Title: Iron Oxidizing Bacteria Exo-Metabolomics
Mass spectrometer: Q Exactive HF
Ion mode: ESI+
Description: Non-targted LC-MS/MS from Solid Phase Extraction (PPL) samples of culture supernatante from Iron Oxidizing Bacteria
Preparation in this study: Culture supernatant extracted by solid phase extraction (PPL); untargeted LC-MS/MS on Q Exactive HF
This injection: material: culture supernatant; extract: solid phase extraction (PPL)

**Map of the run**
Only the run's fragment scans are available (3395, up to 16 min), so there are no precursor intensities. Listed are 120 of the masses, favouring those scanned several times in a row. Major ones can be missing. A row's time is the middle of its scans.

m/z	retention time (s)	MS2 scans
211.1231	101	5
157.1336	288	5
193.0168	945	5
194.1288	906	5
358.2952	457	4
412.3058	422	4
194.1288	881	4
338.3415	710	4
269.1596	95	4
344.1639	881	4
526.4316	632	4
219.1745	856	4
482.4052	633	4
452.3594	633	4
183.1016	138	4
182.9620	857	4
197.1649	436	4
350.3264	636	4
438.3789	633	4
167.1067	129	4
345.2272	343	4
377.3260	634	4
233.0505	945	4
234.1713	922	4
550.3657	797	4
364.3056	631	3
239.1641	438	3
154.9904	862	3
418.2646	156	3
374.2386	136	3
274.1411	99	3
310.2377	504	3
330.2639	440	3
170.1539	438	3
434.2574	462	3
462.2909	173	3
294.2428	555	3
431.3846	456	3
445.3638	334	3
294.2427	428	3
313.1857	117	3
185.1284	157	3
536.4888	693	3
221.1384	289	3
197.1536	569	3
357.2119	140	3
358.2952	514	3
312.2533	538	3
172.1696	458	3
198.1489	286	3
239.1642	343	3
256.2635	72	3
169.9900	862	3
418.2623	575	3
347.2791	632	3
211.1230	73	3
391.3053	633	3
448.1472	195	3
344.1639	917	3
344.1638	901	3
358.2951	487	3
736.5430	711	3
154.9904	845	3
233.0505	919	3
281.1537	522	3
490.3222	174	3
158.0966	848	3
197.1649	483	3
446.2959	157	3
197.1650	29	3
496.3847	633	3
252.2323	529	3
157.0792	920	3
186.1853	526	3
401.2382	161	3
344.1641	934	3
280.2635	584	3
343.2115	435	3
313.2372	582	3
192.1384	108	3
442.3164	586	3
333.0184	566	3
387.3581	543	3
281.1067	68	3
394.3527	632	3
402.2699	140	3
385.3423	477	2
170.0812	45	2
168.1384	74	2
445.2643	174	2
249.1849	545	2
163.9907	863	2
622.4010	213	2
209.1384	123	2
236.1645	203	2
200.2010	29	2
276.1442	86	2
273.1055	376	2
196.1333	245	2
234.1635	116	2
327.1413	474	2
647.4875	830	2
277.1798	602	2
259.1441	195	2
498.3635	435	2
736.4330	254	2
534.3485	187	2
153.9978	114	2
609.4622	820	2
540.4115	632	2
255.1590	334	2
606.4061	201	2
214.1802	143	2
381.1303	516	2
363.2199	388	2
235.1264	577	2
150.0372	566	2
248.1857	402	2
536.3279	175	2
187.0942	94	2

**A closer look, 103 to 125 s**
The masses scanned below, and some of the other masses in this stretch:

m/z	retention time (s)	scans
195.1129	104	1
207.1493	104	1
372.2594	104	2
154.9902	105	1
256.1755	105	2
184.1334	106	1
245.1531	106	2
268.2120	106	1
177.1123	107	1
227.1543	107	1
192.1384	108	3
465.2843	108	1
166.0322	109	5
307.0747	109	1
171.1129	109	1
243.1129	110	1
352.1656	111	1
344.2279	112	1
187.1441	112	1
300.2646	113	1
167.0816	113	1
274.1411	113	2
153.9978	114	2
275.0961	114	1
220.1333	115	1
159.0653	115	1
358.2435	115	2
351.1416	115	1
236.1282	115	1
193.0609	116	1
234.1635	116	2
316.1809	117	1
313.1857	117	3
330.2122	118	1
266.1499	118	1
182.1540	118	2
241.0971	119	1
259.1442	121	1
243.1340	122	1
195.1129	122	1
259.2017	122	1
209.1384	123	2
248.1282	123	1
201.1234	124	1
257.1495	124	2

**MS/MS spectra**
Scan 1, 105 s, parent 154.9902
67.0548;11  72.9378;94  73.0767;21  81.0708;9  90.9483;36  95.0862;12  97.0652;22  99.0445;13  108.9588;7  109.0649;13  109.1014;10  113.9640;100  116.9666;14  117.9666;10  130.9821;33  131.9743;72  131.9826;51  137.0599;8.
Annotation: No annotation.

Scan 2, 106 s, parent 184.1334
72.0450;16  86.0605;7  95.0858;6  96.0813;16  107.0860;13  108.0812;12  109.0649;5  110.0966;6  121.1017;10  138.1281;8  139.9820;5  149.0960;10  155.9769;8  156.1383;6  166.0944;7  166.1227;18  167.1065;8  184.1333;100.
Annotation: Composition C10H18NO2+; not identified further.
Peak assignments:
- 72.0450 C3H6NO+ loss of C7H12O
- 86.0605 C4H8NO+ loss of C6H10O
- 95.0858 C7H11+ loss of C3H7NO2
- 96.0813 C6H10N+ loss of C4H8O2
- 107.0860 C8H11+ loss of C2H7NO2
- 108.0812 C7H10N+ loss of C3H8O2
- 109.0649 C7H9O+ loss of C3H9NO
- 110.0966 C7H12N+ loss of C3H6O2
- 121.1017 C9H13+ loss of CH5NO2
- 138.1281 C9H16N+ loss of CH2O2
- 149.0960 C10H13O+ loss of H2O + NH3
- 156.1383 C9H18NO+ loss of CO
- 166.1227 C10H16NO+ loss of H2O
- 167.1065 C10H15O2+ loss of NH3
- 184.1333 C10H18NO2+ (precursor)

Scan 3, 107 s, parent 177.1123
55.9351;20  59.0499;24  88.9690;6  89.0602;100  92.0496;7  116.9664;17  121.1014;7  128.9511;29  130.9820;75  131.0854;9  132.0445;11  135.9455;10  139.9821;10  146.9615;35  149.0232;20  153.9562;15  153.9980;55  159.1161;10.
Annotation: Ion formula probably C8H17O4+. Some main peaks are unassigned, so the spectrum may be mixed.

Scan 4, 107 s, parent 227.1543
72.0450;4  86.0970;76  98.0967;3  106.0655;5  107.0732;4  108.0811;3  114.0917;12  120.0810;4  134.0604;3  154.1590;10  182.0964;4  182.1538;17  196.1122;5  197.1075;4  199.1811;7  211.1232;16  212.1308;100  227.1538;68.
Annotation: Ion C15H19N2+, likely [M+H]+ of C15H18N2; structure open.
Peak assignments:
- 86.0970 C5H12N+ loss of C10H7N
- 106.0655 C7H8N+ loss of C8H11N
- 182.0964 C13H12N+ loss of C2H7N
- 196.1122 C14H14N+ loss of CH5N
- 211.1232 C14H15N2+ loss of CH4
- 212.1308 C14H16N2+•
- 227.1538 C15H19N2+ (precursor)
Structure candidates for C15H18N2 [M+H]+, most likely first:
- N-methyl-4-[[4-(methylamino)phenyl]methyl]aniline, CNc1ccc(Cc2ccc(NC)cc2)cc1, p=0.39
- none of these, p=0.61

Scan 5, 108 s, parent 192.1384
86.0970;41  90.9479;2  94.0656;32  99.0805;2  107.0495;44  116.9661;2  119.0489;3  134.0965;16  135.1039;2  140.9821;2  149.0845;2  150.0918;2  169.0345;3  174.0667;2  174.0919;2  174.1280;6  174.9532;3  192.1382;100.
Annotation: Ion C12H18NO+, likely [M+H]+ of C12H17NO; structure open.
Peak assignments:
- 86.0970 C5H12N+ loss of C7H6O
- 94.0656 C6H8N+ loss of C6H10O
- 99.0805 C6H11O+ loss of C6H7N
- 107.0495 C7H7O+ loss of C5H11N
- 119.0489 C8H7O+ loss of C4H11N
- 134.0965 C9H12N+ loss of C3H6O
- 150.0918 C9H12NO+ loss of C3H6
- 174.1280 C12H16N+ loss of H2O
- 192.1382 C12H18NO+ (precursor)

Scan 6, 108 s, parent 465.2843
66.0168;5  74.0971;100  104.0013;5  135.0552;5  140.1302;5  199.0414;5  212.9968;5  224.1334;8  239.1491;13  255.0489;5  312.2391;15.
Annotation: Low-mass fragments fit 135.0552 C7H7N2O+, 74.0971 C4H12N+.

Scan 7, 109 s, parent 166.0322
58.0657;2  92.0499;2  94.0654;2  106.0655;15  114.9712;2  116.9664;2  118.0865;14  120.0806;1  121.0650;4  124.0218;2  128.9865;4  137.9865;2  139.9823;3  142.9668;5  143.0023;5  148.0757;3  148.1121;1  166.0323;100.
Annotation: Mass differences fit C2H2O to 124.0218. Low-mass fragments fit 106.0655 C7H8N+, 94.0654 C6H8N+, 92.0499 C6H6N+.

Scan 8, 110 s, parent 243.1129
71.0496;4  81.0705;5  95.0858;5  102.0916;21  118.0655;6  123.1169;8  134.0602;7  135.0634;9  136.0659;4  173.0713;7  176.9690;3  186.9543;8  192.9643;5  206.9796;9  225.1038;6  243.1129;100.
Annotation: Ion C14H15N2O2+, likely [M+H]+ of C14H14N2O2; structure open.

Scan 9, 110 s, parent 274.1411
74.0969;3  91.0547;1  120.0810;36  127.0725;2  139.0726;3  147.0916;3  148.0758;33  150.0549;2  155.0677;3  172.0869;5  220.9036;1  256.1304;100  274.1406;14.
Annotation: Mass differences fit H2O to 256.1304. Low-mass fragments fit 148.0758 C9H10NO+, 120.0810 C8H10N+. Possible markers: 120.0810 (phenylalanine immonium).

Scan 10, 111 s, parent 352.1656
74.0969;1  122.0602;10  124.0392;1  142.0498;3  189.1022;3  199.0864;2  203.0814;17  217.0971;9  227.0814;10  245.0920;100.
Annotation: Ion C20H22N3O3+, likely [M+H]+ of C20H21N3O3; structure open.
Peak assignments:
- 122.0602 C7H8NO+
- 203.0814 C11H11N2O2+ loss of C9H11NO
- 217.0971 C12H13N2O2+ loss of C8H9NO
- 227.0814 C13H11N2O2+ loss of C7H11NO
- 245.0920 C13H13N2O3+ loss of C7H9N

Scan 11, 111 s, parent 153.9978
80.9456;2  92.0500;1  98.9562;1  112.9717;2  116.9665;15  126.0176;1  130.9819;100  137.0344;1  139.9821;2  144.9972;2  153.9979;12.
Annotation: Likely inorganic or metal-containing ion.

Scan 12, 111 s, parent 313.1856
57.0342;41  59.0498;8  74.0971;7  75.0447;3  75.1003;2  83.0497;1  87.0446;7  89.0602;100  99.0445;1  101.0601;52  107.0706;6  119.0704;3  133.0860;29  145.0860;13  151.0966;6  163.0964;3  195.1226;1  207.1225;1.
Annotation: Ion C13H29O8+, likely [M+H]+ of C13H28O8; structure open. Class: Glycerolipids.
Peak assignments:
- 57.0342 C3H5O+
- 59.0498 C3H7O+
- 87.0446 C4H7O2+
- 89.0602 C4H9O2+
- 101.0601 C5H9O2+
- 107.0706 C4H11O3+
- 133.0860 C6H13O3+ loss of C7H16O5
- 145.0860 C7H13O3+
- 151.0966 C6H15O4+ loss of C7H14O4
Structure candidates for C13H28O8 [M+H]+, most likely first:
- OCCOCCOCCOCC(O)COCCOCCO (in silico), p=0.13
- OCCOCCOCCOCC(CO)OCCOCCO, p=0.08
- OCCOCCOCC(COCCO)OCCOCCO, p=0.04
- pentaerythritol ethoxylate (3/4 EO/OH), OCCOCC(COCCO)(COCCO)COCCO, p=0.03
- none of these, p=0.72

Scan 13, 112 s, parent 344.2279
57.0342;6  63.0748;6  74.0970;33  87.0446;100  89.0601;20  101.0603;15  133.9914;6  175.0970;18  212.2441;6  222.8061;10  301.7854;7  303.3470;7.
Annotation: Ion formula probably C14H34NO8+.
Peak assignments:
- 57.0342 C3H5O+
- 87.0446 C4H7O2+
- 89.0601 C4H9O2+
- 101.0603 C5H9O2+
- 175.0970 C8H15O4+

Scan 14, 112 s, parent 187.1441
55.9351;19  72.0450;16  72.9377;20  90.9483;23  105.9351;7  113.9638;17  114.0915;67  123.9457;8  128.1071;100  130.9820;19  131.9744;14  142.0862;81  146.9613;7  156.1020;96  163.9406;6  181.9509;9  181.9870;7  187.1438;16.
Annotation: Ion C9H19N2O2+, likely [M+H]+ of C9H18N2O2; structure open.
Peak assignments:
- 72.0450 C3H6NO+ loss of C6H13NO
- 114.0915 C6H12NO+ loss of C3H7NO
- 128.1071 C7H14NO+ loss of C2H5NO
- 142.0862 C7H12NO2+ loss of C2H7N
- 156.1020 C8H14NO2+ loss of CH5N
- 187.1438 C9H19N2O2+ (precursor)

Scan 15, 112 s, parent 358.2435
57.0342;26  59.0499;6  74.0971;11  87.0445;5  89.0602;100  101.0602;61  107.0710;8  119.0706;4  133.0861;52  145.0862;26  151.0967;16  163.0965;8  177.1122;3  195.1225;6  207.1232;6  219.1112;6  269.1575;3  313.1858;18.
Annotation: Ion C15H36NO8+, likely [M+NH4]+ of C15H32O8; structure open.
Peak assignments:
- 57.0342 C3H5O+
- 59.0499 C3H7O+
- 87.0445 C4H7O2+
- 89.0602 C4H9O2+
- 101.0602 C5H9O2+
- 107.0710 C4H11O3+
- 133.0861 C6H13O3+
- 145.0862 C7H13O3+
- 151.0967 C6H15O4+
- 163.0965 C7H15O4+
- 195.1225 C8H19O5+ loss of C7H17NO3
- 313.1858 C13H29O8+ loss of C2H7N

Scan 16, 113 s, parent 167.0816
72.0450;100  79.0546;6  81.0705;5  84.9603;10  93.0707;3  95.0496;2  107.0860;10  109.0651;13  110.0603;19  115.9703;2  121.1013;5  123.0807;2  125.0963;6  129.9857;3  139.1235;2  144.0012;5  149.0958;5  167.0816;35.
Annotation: Ion C8H11N2O2+, likely [M+H]+ of C8H10N2O2; structure open.
Peak assignments:
- 72.0450 C3H6NO+ loss of C5H5NO
- 79.0546 C6H7+ loss of C2H4N2O2
- 81.0705 C6H9+ loss of C2H2N2O2
- 109.0651 C7H9O+ loss of CH2N2O
- 110.0603 C6H8NO+ loss of C2H3NO
- 167.0816 C8H11N2O2+ (precursor)
Structure candidates for C8H10N2O2 [M+H]+, most likely first:
- pyridin-3-yl N,N-dimethylcarbamate, CN(C)C(=O)Oc1cccnc1, p=0.10
- none of these, p=0.90

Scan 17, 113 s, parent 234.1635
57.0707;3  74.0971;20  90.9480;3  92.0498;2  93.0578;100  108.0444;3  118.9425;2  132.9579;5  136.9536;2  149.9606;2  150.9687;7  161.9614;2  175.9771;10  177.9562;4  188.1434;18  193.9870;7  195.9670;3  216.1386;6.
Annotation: Low-mass fragments fit 74.0971 C4H12N+. Formula candidates: C10H24N3OS+, score 0.13.

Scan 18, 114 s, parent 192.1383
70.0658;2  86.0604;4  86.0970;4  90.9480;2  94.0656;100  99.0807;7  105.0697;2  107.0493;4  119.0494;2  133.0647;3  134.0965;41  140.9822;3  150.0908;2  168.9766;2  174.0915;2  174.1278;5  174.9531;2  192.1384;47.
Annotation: Ion C12H18NO+, likely [M+H]+ of C12H17NO; structure open.
Peak assignments:
- 86.0604 C4H8NO+ loss of C8H10
- 94.0656 C6H8N+ loss of C6H10O
- 99.0807 C6H11O+ loss of C6H7N
- 107.0493 C7H7O+ loss of C5H11N
- 134.0965 C9H12N+ loss of C3H6O
- 174.1278 C12H16N+ loss of H2O
- 192.1384 C12H18NO+ (precursor)
Structure candidates for C12H17NO [M+H]+, most likely first:
- DEET, CCN(CC)C(=O)c1cccc(C)c1, p=0.08
- 4-anilino-4-methylpentan-2-one, CC(=O)CC(C)(C)Nc1ccccc1, p=0.06
- none of these, p=0.86

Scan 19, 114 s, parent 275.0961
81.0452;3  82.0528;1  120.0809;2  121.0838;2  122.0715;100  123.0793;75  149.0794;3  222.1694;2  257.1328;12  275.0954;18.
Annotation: Level 4: C13H14N4OS | [M+H]+.
Peak assignments:
- 122.0715 C6H8N3+ loss of C7H7NOS
- 123.0793 C6H9N3+•
- 275.0954 C13H15N4OS+ (precursor)

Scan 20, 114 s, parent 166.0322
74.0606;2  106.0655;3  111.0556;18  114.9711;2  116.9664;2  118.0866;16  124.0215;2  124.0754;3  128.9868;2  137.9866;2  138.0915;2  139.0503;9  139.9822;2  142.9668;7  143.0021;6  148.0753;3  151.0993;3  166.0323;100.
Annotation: Mass differences fit C2H2O to 124.0215. Low-mass fragments fit 106.0655 C7H8N+.

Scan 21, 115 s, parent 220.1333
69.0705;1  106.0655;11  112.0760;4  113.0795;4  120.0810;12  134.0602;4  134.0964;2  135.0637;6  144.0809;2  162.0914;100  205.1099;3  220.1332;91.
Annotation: Ion C13H18NO2+, likely [M+H]+ of C13H17NO2; structure open.
Peak assignments:
- 106.0655 C7H8N+ loss of C6H10O2
- 120.0810 C8H10N+ loss of C5H8O2
- 134.0602 C8H8NO+ loss of C5H10O
- 162.0914 C10H12NO+ loss of C3H6O
- 220.1332 C13H18NO2+ (precursor)

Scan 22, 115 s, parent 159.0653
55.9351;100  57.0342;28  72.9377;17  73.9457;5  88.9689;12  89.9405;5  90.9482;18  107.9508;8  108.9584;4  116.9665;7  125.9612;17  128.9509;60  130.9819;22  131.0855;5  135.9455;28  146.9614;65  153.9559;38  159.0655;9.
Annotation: Ion formula probably C7H11O4+. Some main peaks are unassigned, so the spectrum may be mixed.

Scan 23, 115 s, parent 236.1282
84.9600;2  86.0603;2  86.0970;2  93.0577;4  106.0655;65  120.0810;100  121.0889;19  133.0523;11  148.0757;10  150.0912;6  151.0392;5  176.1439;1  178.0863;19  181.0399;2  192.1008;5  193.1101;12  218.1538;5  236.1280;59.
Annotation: Ion C13H18NO3+, likely [M+H]+ of C13H17NO3; structure open.
Peak assignments:
- 106.0655 C7H8N+ loss of C6H10O3
- 120.0810 C8H10N+ loss of C5H8O3
- 121.0889 C8H11N+•
- 133.0523 C8H7NO+•
- 148.0757 C9H10NO+ loss of C4H8O2
- 150.0912 C9H12NO+ loss of C4H6O2
- 151.0392 C8H7O3+ loss of C5H11N
- 178.0863 C10H12NO2+ loss of C3H6O
- 193.1101 C11H15NO2+•
- 236.1280 C13H18NO3+ (precursor)

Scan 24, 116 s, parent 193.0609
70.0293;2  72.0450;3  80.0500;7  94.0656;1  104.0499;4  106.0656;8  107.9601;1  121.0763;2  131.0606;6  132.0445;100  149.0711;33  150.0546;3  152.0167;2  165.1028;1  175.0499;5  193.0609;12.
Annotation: Composition C9H9N2O3+; not identified further.
Peak assignments:
- 80.0500 C5H6N+ loss of C4H3NO3
- 104.0499 C7H6N+ loss of C2H3NO3
- 106.0656 C7H8N+ loss of C2HNO3
- 131.0606 C8H7N2+ loss of CH2O3
- 132.0445 C8H6NO+ loss of CH3NO2
- 149.0711 C8H9N2O+ loss of CO2
- 175.0499 C9H7N2O2+ loss of H2O
- 193.0609 C9H9N2O3+ (precursor)

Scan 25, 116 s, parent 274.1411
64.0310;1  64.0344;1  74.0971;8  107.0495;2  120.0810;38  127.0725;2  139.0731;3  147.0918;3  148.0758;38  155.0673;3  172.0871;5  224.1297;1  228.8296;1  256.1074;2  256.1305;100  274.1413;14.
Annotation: Mass differences fit H2O to 256.1305. Low-mass fragments fit 148.0758 C9H10NO+, 120.0810 C8H10N+, 74.0971 C4H12N+. Possible markers: 120.0810 (phenylalanine immonium).

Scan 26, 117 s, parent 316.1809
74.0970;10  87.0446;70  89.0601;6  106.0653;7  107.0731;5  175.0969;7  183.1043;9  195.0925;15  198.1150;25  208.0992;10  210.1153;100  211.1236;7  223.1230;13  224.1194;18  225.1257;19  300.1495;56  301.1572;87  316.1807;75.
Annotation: Ion formula probably C21H22N3+.
Peak assignments:
- 74.0970 C4H12N+
- 106.0653 C7H8N+
- 195.0925 C13H11N2+ loss of C8H11N
- 198.1150 C13H14N2+•
- 208.0992 C14H12N2+•
- 210.1153 C14H14N2+•
- 211.1236 C14H15N2+ loss of C7H7N
- 223.1230 C15H15N2+ loss of C6H7N
- 224.1194 C14H14N3+ loss of C7H8
- 225.1257 C14H15N3+•
- 300.1495 C20H18N3+ loss of CH4
- 316.1807 C21H22N3+ (precursor)
Structure candidates for C21H21N3 [M+H]+, most likely first:
- CC1=CC(=C(c2ccc(N)cc2)c2ccc(N)c(C)c2)C=CC1=N, p=0.27
- CN=C1C=CC(=C(c2ccc(N)cc2)c2ccc(NC)cc2)C=C1, p=0.04
- none of these, p=0.69

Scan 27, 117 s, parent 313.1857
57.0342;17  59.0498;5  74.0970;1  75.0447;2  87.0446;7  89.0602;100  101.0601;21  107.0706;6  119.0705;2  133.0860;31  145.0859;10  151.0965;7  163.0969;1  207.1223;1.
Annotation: Ion C13H29O8+, likely [M+H]+ of C13H28O8; structure open. Class: Glycerolipids.
Peak assignments:
- 57.0342 C3H5O+
- 59.0498 C3H7O+
- 87.0446 C4H7O2+
- 89.0602 C4H9O2+
- 101.0601 C5H9O2+
- 107.0706 C4H11O3+
- 133.0860 C6H13O3+ loss of C7H16O5
- 145.0859 C7H13O3+
- 151.0965 C6H15O4+ loss of C7H14O4
Structure candidates for C13H28O8 [M+H]+, most likely first:
- OCCOCCOCCOCC(O)COCCOCCO (in silico), p=0.13
- OCCOCCOCCOCC(CO)OCCOCCO, p=0.08
- OCCOCCOCC(COCCO)OCCOCCO, p=0.04
- pentaerythritol ethoxylate (3/4 EO/OH), OCCOCC(COCCO)(COCCO)COCCO, p=0.03
- none of these, p=0.72

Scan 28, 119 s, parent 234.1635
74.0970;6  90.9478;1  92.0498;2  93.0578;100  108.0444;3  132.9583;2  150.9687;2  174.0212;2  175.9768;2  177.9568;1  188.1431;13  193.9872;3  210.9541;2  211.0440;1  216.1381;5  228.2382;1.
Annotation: Low-mass fragments fit 74.0970 C4H12N+. Formula candidates: C10H24N3OS+, score 0.26.

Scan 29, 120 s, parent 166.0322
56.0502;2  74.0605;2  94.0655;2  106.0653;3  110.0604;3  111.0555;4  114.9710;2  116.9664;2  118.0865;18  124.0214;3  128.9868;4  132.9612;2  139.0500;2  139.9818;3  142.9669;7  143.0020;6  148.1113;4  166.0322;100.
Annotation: Mass differences fit C2H2O to 124.0214. Low-mass fragments fit 106.0653 C7H8N+, 94.0655 C6H8N+.

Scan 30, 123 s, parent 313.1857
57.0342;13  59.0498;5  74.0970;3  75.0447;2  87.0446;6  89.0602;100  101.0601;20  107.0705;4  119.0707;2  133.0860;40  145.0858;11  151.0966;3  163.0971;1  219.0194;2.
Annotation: Ion C13H29O8+, likely [M+H]+ of C13H28O8; structure open. Class: Glycerolipids.
Peak assignments:
- 57.0342 C3H5O+
- 59.0498 C3H7O+
- 87.0446 C4H7O2+
- 89.0602 C4H9O2+
- 101.0601 C5H9O2+
- 133.0860 C6H13O3+ loss of C7H16O5
- 145.0858 C7H13O3+
Structure candidates for C13H28O8 [M+H]+, most likely first:
- OCCOCCOCCOCC(O)COCCOCCO (in silico), p=0.13
- OCCOCCOCCOCC(CO)OCCOCCO, p=0.08
- OCCOCCOCC(COCCO)OCCOCCO, p=0.04
- pentaerythritol ethoxylate (3/4 EO/OH), OCCOCC(COCCO)(COCCO)COCCO, p=0.03
- none of these, p=0.72

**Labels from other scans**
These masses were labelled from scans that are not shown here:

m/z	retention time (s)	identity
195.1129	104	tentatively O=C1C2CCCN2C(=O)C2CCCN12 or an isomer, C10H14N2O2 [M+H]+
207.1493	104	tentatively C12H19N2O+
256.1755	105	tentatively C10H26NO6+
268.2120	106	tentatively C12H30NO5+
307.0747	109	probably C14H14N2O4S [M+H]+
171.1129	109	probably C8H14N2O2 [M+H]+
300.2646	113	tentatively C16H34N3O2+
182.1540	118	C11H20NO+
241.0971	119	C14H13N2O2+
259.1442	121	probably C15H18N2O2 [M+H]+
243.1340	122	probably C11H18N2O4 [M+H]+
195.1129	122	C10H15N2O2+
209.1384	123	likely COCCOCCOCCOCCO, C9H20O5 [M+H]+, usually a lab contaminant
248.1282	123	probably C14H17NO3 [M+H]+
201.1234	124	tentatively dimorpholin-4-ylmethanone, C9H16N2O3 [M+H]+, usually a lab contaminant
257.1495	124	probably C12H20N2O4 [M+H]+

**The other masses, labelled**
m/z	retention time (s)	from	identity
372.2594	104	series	probably a PEG-type polymer or detergent, one of a series with steps of C2H4O
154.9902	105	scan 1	unknown
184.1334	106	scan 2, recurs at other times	C10H18NO2+ (perhaps background, or a peak's tail)
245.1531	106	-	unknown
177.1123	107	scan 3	tentatively C8H17O4+ (the spectrum may be mixed)
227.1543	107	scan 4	probably C15H18N2 [M+H]+
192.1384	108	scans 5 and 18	probably C12H17NO [M+H]+
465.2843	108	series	probably a PEG-type polymer or detergent, one of a series with steps of C2H4O
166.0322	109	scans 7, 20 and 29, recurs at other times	unknown (perhaps background, or a peak's tail)
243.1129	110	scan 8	probably C14H14N2O2 [M+H]+
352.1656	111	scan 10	probably C20H21N3O3 [M+H]+
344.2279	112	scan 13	tentatively C14H34NO8+
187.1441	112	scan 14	probably C9H18N2O2 [M+H]+
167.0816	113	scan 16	probably C8H10N2O2 [M+H]+
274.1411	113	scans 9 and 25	unknown
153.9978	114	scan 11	probably an inorganic or metal-containing ion
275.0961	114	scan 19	probably C13H14N4OS [M+H]+
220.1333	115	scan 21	probably C13H17NO2 [M+H]+
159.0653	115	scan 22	tentatively C7H11O4+ (the spectrum may be mixed)
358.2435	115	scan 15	probably C15H32O8 [M+NH4]+, in a PEG-type series, so probably a contaminant
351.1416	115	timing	probably [M+K]+ of the molecule that gives 313.1857 (C13H28O8), in a PEG-type series, so probably a contaminant
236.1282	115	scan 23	probably C13H17NO3 [M+H]+
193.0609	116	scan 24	C9H9N2O3+
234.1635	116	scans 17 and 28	unknown
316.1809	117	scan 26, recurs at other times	tentatively C21H22N3+ (perhaps background, or a peak's tail)
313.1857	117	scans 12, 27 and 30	probably C13H28O8 [M+H]+, in a PEG-type series, so probably a contaminant
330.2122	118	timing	probably [M+NH4]+ of the molecule that gives 313.1857 (C13H28O8), in a PEG-type series, so probably a contaminant
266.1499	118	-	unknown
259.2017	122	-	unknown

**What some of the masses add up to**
- At 117 s, 3 masses probably come from one molecule, C13H28O8, in a PEG-type series, so probably a contaminant: 313.1857 [M+H]+, 330.2122 [M+NH4]+ and 351.1416 [M+K]+.